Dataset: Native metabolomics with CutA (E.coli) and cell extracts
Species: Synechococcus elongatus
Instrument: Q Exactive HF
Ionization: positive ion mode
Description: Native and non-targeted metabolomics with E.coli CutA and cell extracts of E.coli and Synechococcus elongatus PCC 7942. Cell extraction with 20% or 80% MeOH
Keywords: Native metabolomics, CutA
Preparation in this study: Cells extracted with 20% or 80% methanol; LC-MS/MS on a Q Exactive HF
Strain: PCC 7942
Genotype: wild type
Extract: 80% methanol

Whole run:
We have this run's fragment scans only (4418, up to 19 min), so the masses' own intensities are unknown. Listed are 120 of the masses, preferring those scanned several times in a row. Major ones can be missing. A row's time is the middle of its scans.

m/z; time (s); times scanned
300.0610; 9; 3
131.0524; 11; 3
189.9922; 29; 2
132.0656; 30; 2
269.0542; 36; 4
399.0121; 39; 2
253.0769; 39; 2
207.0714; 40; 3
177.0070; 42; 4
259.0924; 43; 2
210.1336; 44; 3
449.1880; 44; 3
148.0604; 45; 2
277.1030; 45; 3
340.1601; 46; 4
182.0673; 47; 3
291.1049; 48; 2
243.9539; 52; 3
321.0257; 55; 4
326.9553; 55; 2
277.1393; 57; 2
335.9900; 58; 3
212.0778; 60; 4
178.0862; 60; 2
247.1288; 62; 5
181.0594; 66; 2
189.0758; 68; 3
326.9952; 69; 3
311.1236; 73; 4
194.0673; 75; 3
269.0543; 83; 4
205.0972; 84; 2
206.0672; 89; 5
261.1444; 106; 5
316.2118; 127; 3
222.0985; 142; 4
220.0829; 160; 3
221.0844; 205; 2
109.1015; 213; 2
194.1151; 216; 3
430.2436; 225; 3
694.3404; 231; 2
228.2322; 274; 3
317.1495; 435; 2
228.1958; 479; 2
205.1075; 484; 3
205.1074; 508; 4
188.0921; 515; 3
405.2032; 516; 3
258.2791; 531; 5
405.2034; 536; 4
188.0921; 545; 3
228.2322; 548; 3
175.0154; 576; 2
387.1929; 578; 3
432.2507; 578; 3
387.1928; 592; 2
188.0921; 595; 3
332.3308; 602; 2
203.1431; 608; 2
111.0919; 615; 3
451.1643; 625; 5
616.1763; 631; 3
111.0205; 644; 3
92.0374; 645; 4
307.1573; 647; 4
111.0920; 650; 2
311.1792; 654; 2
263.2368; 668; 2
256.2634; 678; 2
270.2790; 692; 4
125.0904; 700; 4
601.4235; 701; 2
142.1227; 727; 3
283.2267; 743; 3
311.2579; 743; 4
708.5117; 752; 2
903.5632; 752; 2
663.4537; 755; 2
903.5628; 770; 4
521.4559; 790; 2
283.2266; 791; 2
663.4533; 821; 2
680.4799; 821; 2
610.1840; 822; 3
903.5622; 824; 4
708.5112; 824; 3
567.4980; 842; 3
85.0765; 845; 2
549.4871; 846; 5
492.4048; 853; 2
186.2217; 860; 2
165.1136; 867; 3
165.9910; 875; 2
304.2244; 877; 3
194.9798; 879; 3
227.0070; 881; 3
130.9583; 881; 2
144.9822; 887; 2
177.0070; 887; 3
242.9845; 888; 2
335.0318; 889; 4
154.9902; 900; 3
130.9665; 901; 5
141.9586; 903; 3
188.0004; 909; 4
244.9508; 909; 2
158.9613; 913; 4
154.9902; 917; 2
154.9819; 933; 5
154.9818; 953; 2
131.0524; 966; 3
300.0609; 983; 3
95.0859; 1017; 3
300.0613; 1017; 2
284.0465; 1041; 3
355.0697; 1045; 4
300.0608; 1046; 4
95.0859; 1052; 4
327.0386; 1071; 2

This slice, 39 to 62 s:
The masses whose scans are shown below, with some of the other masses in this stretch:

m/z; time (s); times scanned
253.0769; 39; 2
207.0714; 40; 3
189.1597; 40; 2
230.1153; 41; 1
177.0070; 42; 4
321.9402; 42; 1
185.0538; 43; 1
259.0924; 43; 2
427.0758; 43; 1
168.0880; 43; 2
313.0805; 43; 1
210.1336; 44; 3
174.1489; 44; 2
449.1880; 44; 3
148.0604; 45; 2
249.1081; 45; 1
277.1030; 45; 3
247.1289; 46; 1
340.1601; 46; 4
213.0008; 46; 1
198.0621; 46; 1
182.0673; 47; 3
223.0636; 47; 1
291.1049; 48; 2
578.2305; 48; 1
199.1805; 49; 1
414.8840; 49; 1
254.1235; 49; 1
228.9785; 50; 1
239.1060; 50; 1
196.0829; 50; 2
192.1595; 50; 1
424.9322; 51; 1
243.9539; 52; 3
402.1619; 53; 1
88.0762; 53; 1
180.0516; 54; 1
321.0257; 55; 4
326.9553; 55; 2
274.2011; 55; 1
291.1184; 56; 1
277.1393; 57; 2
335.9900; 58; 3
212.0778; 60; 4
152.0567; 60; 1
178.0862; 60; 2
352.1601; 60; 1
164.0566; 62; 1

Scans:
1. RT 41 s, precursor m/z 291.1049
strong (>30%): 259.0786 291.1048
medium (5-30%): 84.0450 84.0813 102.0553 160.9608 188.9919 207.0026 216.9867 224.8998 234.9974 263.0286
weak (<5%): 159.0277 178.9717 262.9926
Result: Precursor loses CH4O to 259.0786. Low-mass fragments fit 102.0553 C4H8NO2+, 84.0813 C5H10N+, 84.0450 C4H6NO+. Formula candidates: C16H19O3S+, score 0.11. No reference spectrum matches.

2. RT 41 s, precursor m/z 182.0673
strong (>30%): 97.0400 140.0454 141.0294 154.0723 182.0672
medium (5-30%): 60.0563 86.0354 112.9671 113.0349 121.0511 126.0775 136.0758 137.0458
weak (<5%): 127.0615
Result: Likely formula C6H7N5O2 ([M+H]+, ion C6H8N5O2+).
Chance of each structure for C6H7N5O2 [M+H]+:
  NC1=NC(=O)C2NC=NC2C(=O)N1 (0.12)
  4-hydroxy-2-imino-1,4a,8,8a-tetrahydropteridin-7-one, NC1=NC2NC(=O)C=NC2C(=O)N1 (0.11)
  NC(N)=NC(=O)c1c[nH]c(=O)cn1 (in silico) (0.06)
  2-amino-4a,5,7,8-tetrahydropteridine-4,6-dione, NC1=NC(=O)C2NC(=O)CNC2=N1 (0.05)
  not listed (0.66)
Peak formulas, by exact mass:
  97.0400 C4H5N2O+ (C2H3N3O lost)
  113.0349 C4H5N2O2+ (C2H3N3 lost)
  121.0511 C5H5N4+ (CH3NO2 lost)
  127.0615 C4H7N4O+ (C2HNO lost)
  137.0458 C5H5N4O+ (CH3NO lost)
  140.0454 C5H6N3O2+ (CH2N2 lost)
  154.0723 C5H8N5O+ (CO lost)
  182.0672 precursor

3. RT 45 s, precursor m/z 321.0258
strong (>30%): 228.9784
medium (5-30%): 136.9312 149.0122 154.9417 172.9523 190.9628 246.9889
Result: Likely inorganic or metal-containing ion.

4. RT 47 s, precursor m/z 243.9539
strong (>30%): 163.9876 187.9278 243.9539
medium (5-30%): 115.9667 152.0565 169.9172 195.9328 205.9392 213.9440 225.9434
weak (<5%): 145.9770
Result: Likely inorganic or metal-containing ion.

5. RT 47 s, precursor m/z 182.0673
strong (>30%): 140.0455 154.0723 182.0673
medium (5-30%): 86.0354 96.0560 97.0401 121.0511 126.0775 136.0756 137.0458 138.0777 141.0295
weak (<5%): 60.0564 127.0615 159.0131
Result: Composition C6H8N5O2+; not identified further.
Chance of each structure for C6H7N5O2 [M+H]+:
  2-amino-4a,5,7,8-tetrahydropteridine-4,6-dione, NC1=NC(=O)C2NC(=O)CNC2=N1 (0.26)
  Nc1nc(=O)c2c(c(=O)[nH]1)NCN2 (0.25)
  not listed (0.49)
Peak formulas, by exact mass:
  96.0560 C4H6N3+ (C2H2N2O2 lost)
  97.0401 C4H5N2O+ (C2H3N3O lost)
  121.0511 C5H5N4+ (CH3NO2 lost)
  127.0615 C4H7N4O+ (C2HNO lost)
  137.0458 C5H5N4O+ (CH3NO lost)
  138.0777 C5H8N5+ (CO2 lost)
  140.0455 C5H6N3O2+ (CH2N2 lost)
  154.0723 C5H8N5O+ (CO lost)
  182.0673 precursor

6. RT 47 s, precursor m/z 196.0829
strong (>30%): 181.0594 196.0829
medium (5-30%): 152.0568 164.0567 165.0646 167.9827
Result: Likely formula C7H9N5O2 ([M+H]+, ion C7H10N5O2+).
Chance of each structure for C7H9N5O2 [M+H]+:
  2-Amino-4-hydroxy-6-(hydroxymethyl)-7,8-dihydropteridine, Nc1nc(=O)c2c([nH]1)NCC(CO)=N2 (0.06)
  2-amino-8-(methoxymethyl)-1,7-dihydropurin-6-one, COCc1nc2nc(N)[nH]c(=O)c2[nH]1 (0.04)
  not listed (0.90)
Peak formulas, by exact mass:
  152.0568 C5H6N5O+ (C2H4O lost)
  164.0567 C6H6N5O+ (CH4O lost)
  181.0594 C6H7N5O2+•
  196.0829 precursor

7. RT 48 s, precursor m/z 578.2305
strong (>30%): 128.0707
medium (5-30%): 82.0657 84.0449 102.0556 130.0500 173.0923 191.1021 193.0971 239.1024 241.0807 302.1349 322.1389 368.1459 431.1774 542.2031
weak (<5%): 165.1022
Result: Likely formula C22H35N5O13 ([M+H]+, ion C22H36N5O13+). Likely class: Carboxylic acids and derivatives.
Chance of each structure for C22H35N5O13 [M+H]+:
  NC(CCC(=O)NC(CCCC(NC(=O)CCC(NC(=O)CCC(N)C(=O)O)C(=O)O)C(=O)O)C(=O)O)C(=O)O (in silico) (0.11)
  NC(CCCC(NC(=O)CCC(NC(=O)CCC(NC(=O)CCC(N)C(=O)O)C(=O)O)C(=O)O)C(=O)O)C(=O)O (in silico) (0.05)
  not listed (0.84)
Peak formulas, by exact mass:
  82.0657 C5H8N+
  84.0449 C4H6NO+
  102.0556 C4H8NO2+
  128.0707 C6H10NO2+
  130.0500 C5H8NO3+
  165.1022 C9H13N2O+
  173.0923 C7H13N2O3+
  193.0971 C10H13N2O2+
  239.1024 C11H15N2O4+
  302.1349 C12H20N3O6+
  368.1459 C16H22N3O7+

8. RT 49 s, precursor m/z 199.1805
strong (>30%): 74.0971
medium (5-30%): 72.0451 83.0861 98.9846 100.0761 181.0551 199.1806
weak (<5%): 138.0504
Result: Likely formula C11H22N2O ([M+H]+, ion C11H23N2O+). Likely class: Organic carbonic acids and derivatives.
Chance of each structure for C11H22N2O [M+H]+:
  3-cyclohexyl-1,1-diethylurea, CCN(CC)C(=O)NC1CCCCC1 (0.20)
  not listed (0.80)
Peak formulas, by exact mass:
  72.0451 C3H6NO+ (C8H17N lost)
  74.0971 C4H12N+ (C7H11NO lost)
  83.0861 C6H11+ (C5H12N2O lost)
  100.0761 C5H10NO+ (C6H13N lost)
  199.1806 precursor

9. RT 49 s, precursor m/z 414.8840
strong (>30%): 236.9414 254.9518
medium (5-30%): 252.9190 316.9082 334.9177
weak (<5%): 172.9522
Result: Likely inorganic or metal-containing ion.

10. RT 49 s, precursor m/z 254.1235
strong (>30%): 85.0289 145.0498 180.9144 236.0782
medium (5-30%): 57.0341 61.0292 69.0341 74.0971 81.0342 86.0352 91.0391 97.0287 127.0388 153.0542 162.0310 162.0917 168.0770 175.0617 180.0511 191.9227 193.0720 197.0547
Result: Tentative composition C9H20NO7+.
Chance of each structure for C9H16O7 [M+NH4]+:
  OCC1OC(OC2CC2O)C(O)C(O)C1O (0.22)
  COC1OC(CO)C(OC(C)=O)C(O)C1O (0.06)
  not listed (0.72)
Peak formulas, by exact mass:
  57.0341 C3H5O+ (C6H15NO6 lost)
  61.0292 C2H5O2+ (C7H15NO5 lost)
  69.0341 C4H5O+
  74.0971 C4H12N+ (C5H8O7 lost)
  81.0342 C5H5O+
  85.0289 C4H5O2+
  91.0391 C3H7O3+ (C6H13NO4 lost)
  97.0287 C5H5O2+
  127.0388 C6H7O3+
  145.0498 C6H9O4+
  153.0542 C8H9O3+
  180.0511 C5H10NO6+ (C4H10O lost)
  193.0720 C7H13O6+ (C2H7NO lost)

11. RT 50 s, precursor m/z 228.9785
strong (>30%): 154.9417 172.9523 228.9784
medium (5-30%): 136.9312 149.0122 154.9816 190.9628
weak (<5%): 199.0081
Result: Likely inorganic or metal-containing ion.

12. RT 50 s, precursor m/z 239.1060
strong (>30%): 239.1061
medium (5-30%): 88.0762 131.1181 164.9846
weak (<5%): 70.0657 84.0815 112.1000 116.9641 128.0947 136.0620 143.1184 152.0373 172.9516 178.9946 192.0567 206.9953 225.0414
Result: Likely 4-(2-Hydroxyethyl)-1-piperazineethanesulfonic acid, O=S(=O)(O)CCN1CCN(CCO)CC1 (C8H18N2O4S, [M+H]+). Likely class: Diazinanes.
Chance of each structure for C8H18N2O4S [M+H]+:
  4-(2-Hydroxyethyl)-1-piperazineethanesulfonic acid, O=S(=O)(O)CCN1CCN(CCO)CC1 (0.79)
  1-[4-(2-hydroxyethyl)piperazin-1-yl]ethanesulfonic acid, CC(N1CCN(CCO)CC1)S(=O)(=O)O (0.03)
  not listed (0.18)
Peak formulas, by exact mass:
  70.0657 C4H8N+ (C4H11NO4S lost)
  84.0815 C5H10N+ (C3H9NO4S lost)
  88.0762 C4H10NO+ (C4H9NO3S lost)
  116.9641 C3HO3S+
  131.1181 C6H15N2O+ (piece *N1CCN(CCO)CC1)
  143.1184 C7H15N2O+ (piece *CN1CCN(CCO)CC1)
  152.0373 C4H10NO3S+ (C4H9NO lost)
  239.1061 precursor

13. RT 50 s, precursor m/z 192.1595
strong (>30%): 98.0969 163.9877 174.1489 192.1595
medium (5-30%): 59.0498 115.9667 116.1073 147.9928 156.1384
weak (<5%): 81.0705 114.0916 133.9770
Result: Likely Triisopropanolamine, CC(O)CN(CC(C)O)CC(C)O or a close isomer (C9H21NO3, [M+H]+). Likely class: Organonitrogen compounds.
Chance of each structure for C9H21NO3 [M+H]+:
  Triisopropanolamine, CC(O)CN(CC(C)O)CC(C)O (0.43)
  not listed (0.57)
Peak formulas, by exact mass:
  59.0498 C3H7O+ (C6H15NO2 lost)
  81.0705 C6H9+
  98.0969 C6H12N+
  114.0916 C6H12NO+
  116.1073 C6H14NO+ (C3H8O2 lost)
  156.1384 C9H18NO+ (2 H2O lost)
  174.1489 C9H20NO2+ (H2O lost)
  192.1595 precursor

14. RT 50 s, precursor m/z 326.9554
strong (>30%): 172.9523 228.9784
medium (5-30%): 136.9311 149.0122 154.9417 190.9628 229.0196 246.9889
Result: Precursor loses HPO3 to 246.9889, H3PO4 to 228.9784. No formula scored well. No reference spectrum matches.

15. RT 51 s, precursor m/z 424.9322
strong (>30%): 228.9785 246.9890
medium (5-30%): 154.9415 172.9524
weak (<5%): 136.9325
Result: Likely inorganic or metal-containing ion.

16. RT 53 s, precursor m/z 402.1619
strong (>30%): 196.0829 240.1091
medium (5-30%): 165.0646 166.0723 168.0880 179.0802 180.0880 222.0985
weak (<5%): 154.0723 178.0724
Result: Likely formula C15H23N5O8 ([M+H]+, ion C15H24N5O8+). Likely class: Pteridines and derivatives.
Chance of each structure for C15H23N5O8 [M+H]+:
  CC(OC1OC(CO)C(O)C(O)C1O)C(O)C1=Nc2c(nc(N)[nH]c2=O)NC1 (in silico) (0.17)
  not listed (0.83)
Peak formulas, by exact mass:
  222.0985 C9H12N5O2+ (C6H12O6 lost)
  240.1091 C9H14N5O3+ (C6H10O5 lost)

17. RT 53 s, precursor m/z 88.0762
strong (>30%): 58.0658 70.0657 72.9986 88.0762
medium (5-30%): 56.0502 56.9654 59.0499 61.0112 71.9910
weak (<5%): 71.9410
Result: Precursor loses H2O to 70.0657, CH2O to 58.0658, CH4O to 56.0502. Low-mass fragments fit 70.0657 C4H8N+. No formula scored well. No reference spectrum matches.

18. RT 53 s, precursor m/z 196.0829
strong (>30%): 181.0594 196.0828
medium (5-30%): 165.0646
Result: Tentative composition C7H10N5O2+.
Peak formulas, by exact mass:
  181.0594 C6H7N5O2+•
  196.0828 precursor

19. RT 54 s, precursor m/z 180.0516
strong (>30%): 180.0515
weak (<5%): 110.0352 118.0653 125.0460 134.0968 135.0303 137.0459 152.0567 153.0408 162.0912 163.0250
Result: Likely formula C6H5N5O2 ([M+H]+, ion C6H6N5O2+). Likely class: Pteridines and derivatives.
Chance of each structure for C6H5N5O2 [M+H]+:
  Xanthopterin, Nc1nc(O)c2[nH]c(=O)cnc2n1 (0.28)
  Isoxanthopterin, N=c1nc(O)c2ncc(O)nc2[nH]1 (0.19)
  2,3-diaminopyrrolo[3,4-b]pyrazine-5,7-dione, Nc1nc2c(nc1N)C(=O)NC2=O (0.07)
  2-amino-1-methylpurine-6,8-dione, Cn1c(N)nc2c(c1=O)=NC(=O)N=2 (0.04)
  not listed (0.42)
Peak formulas, by exact mass:
  110.0352 C4H4N3O+ (C2H2N2O lost)
  125.0460 C4H5N4O+ (C2HNO lost)
  135.0303 C5H3N4O+ (CH3NO lost)
  137.0459 C5H5N4O+ (HNCO lost)
  152.0567 C5H6N5O+ (CO lost)
  153.0408 C5H5N4O2+ (HCN lost)
  180.0515 precursor

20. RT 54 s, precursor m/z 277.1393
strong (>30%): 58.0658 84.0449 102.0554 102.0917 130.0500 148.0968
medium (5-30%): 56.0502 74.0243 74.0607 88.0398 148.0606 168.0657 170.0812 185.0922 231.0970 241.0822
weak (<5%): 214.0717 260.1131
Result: Likely formula C11H20N2O6 ([M+H]+, ion C11H21N2O6+). Likely class: Carboxylic acids and derivatives.
Chance of each structure for C11H20N2O6 [M+H]+:
  CCOCCC(NC(=O)CCC(N)C(=O)O)C(=O)O (in silico) (0.12)
  not listed (0.88)
Peak formulas, by exact mass:
  56.0502 C3H6N+
  58.0658 C3H8N+
  74.0243 C2H4NO2+
  74.0607 C3H8NO+
  84.0449 C4H6NO+ (C7H15NO5 lost)
  88.0398 C3H6NO2+ (C8H15NO4 lost)
  102.0554 C4H8NO2+ (C7H13NO4 lost)
  102.0917 C5H12NO+ (C6H9NO5 lost)
  130.0500 C5H8NO3+ (C6H13NO3 lost)
  148.0606 C5H10NO4+ (C6H11NO2 lost)
  148.0968 C6H14NO3+ (C5H7NO3 lost)
  168.0657 C8H10NO3+
  170.0812 C8H12NO3+ (C3H9NO3 lost)
  185.0922 C8H13N2O3+ (C3H8O3 lost)
  214.0717 C9H12NO5+
  260.1131 C11H18NO6+ (NH3 lost)

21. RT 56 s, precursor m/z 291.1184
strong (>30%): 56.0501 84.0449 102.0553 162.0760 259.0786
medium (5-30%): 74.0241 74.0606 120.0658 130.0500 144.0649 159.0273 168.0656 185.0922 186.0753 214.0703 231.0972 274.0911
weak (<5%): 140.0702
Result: Likely formula C11H18N2O7 ([M+H]+, ion C11H19N2O7+). Likely class: Carboxylic acids and derivatives.
Chance of each structure for C11H18N2O7 [M+H]+:
  CC(=O)OCCC(NC(=O)CCC(N)C(=O)O)C(=O)O (in silico) (0.12)
  not listed (0.88)
Peak formulas, by exact mass:
  56.0501 C3H6N+
  74.0241 C2H4NO2+
  74.0606 C3H8NO+
  84.0449 C4H6NO+
  102.0553 C4H8NO2+ (C7H11NO5 lost)
  120.0658 C4H10NO3+ (C7H9NO4 lost)
  130.0500 C5H8NO3+ (C6H11NO4 lost)
  140.0702 C7H10NO2+ (C4H9NO5 lost)
  144.0649 C6H10NO3+ (C5H9NO4 lost)
  162.0760 C6H12NO4+ (C5H7NO3 lost)
  168.0656 C8H10NO3+ (C3H9NO4 lost)
  185.0922 C8H13N2O3+ (C3H6O4 lost)
  231.0972 C9H15N2O5+ (C2H4O2 lost)

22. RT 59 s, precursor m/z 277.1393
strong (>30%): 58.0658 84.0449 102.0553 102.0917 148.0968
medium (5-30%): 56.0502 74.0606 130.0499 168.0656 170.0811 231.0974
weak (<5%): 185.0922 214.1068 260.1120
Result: Level 3: related to the [M+H]+ ion of gamma-Glutamylleucine, CC(C)CC(NC(=O)CCC(N)C(=O)O)C(=O)O, with +O (+15.9949 Da). 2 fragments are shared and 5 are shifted. So [M+H]+ of C11H20N2O6. Treat the relationship as a lead only.
Peak formulas, by exact mass:
  56.0502 C3H6N+
  84.0449 C4H6NO+ (C7H15NO5 lost)
  102.0553 C4H8NO2+ (C7H13NO4 lost)
  102.0917 C5H12NO+ (C6H9NO5 lost)
  130.0499 C5H8NO3+ (C6H13NO3 lost)
  148.0968 C6H14NO3+ (C5H7NO3 lost)

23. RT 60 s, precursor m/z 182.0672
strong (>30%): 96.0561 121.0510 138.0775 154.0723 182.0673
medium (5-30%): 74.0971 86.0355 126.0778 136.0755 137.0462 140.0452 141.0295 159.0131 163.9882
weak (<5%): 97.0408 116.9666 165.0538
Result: Composition C6H8N5O2+; not identified further.
Peak formulas, by exact mass:
  96.0561 C4H6N3+ (C2H2N2O2 lost)
  97.0408 C4H5N2O+ (C2H3N3O lost)
  121.0510 C5H5N4+ (CH3NO2 lost)
  137.0462 C5H5N4O+ (CH3NO lost)
  138.0775 C5H8N5+ (CO2 lost)
  140.0452 C5H6N3O2+ (CH2N2 lost)
  154.0723 C5H8N5O+ (CO lost)
  182.0673 precursor

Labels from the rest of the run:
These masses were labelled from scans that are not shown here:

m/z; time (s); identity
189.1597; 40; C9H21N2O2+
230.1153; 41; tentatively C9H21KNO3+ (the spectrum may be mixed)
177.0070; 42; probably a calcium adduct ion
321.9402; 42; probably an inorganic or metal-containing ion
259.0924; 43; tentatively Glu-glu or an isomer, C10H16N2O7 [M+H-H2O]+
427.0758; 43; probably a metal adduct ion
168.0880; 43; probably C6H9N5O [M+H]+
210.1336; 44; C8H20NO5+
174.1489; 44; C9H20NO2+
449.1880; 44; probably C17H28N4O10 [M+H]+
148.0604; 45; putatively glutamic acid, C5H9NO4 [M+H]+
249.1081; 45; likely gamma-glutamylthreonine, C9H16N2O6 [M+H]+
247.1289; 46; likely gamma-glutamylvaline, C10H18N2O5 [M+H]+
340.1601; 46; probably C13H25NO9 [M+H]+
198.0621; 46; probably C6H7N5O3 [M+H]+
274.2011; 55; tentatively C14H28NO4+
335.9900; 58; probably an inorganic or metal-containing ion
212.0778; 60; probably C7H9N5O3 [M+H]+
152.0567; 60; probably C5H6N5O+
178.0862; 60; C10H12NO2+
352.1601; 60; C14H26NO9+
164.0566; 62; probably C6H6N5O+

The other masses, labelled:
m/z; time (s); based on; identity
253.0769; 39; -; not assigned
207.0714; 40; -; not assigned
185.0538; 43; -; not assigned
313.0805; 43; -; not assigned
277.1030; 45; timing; probably [M+H]+ of the molecule that gives 259.0924 (tentatively Glu-glu or an isomer)
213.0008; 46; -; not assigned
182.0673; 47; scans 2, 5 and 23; probably C6H7N5O2 [M+H]+
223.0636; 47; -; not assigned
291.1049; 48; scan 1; not assigned
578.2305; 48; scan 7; probably C22H35N5O13 [M+H]+
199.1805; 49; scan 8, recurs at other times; probably C11H22N2O [M+H]+ (perhaps background, or a peak's tail)
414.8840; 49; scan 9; probably an inorganic or metal-containing ion
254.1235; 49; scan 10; tentatively C9H20NO7+
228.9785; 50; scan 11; probably an inorganic or metal-containing ion
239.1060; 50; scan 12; likely 4-(2-Hydroxyethyl)-1-piperazineethanesulfonic acid, C8H18N2O4S [M+H]+, usually a lab contaminant
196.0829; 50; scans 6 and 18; probably C7H9N5O2 [M+H]+
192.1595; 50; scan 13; likely Triisopropanolamine or an isomer, C9H21NO3 [M+H]+, usually a lab contaminant
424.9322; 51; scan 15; probably an inorganic or metal-containing ion
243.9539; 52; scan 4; probably an inorganic or metal-containing ion
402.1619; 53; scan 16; probably C15H23N5O8 [M+H]+
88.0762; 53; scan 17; not assigned
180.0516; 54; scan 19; probably C6H5N5O2 [M+H]+
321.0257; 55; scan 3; probably an inorganic or metal-containing ion
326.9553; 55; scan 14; not assigned
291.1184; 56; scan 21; probably C11H18N2O7 [M+H]+
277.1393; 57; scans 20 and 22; probably C11H20N2O6 [M+H]+

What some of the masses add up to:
- At 43 s, 2 masses probably come from one molecule, tentatively Glu-glu or an isomer (C10H16N2O7): 259.0924 [M+H-H2O]+ and 277.1030 [M+H]+.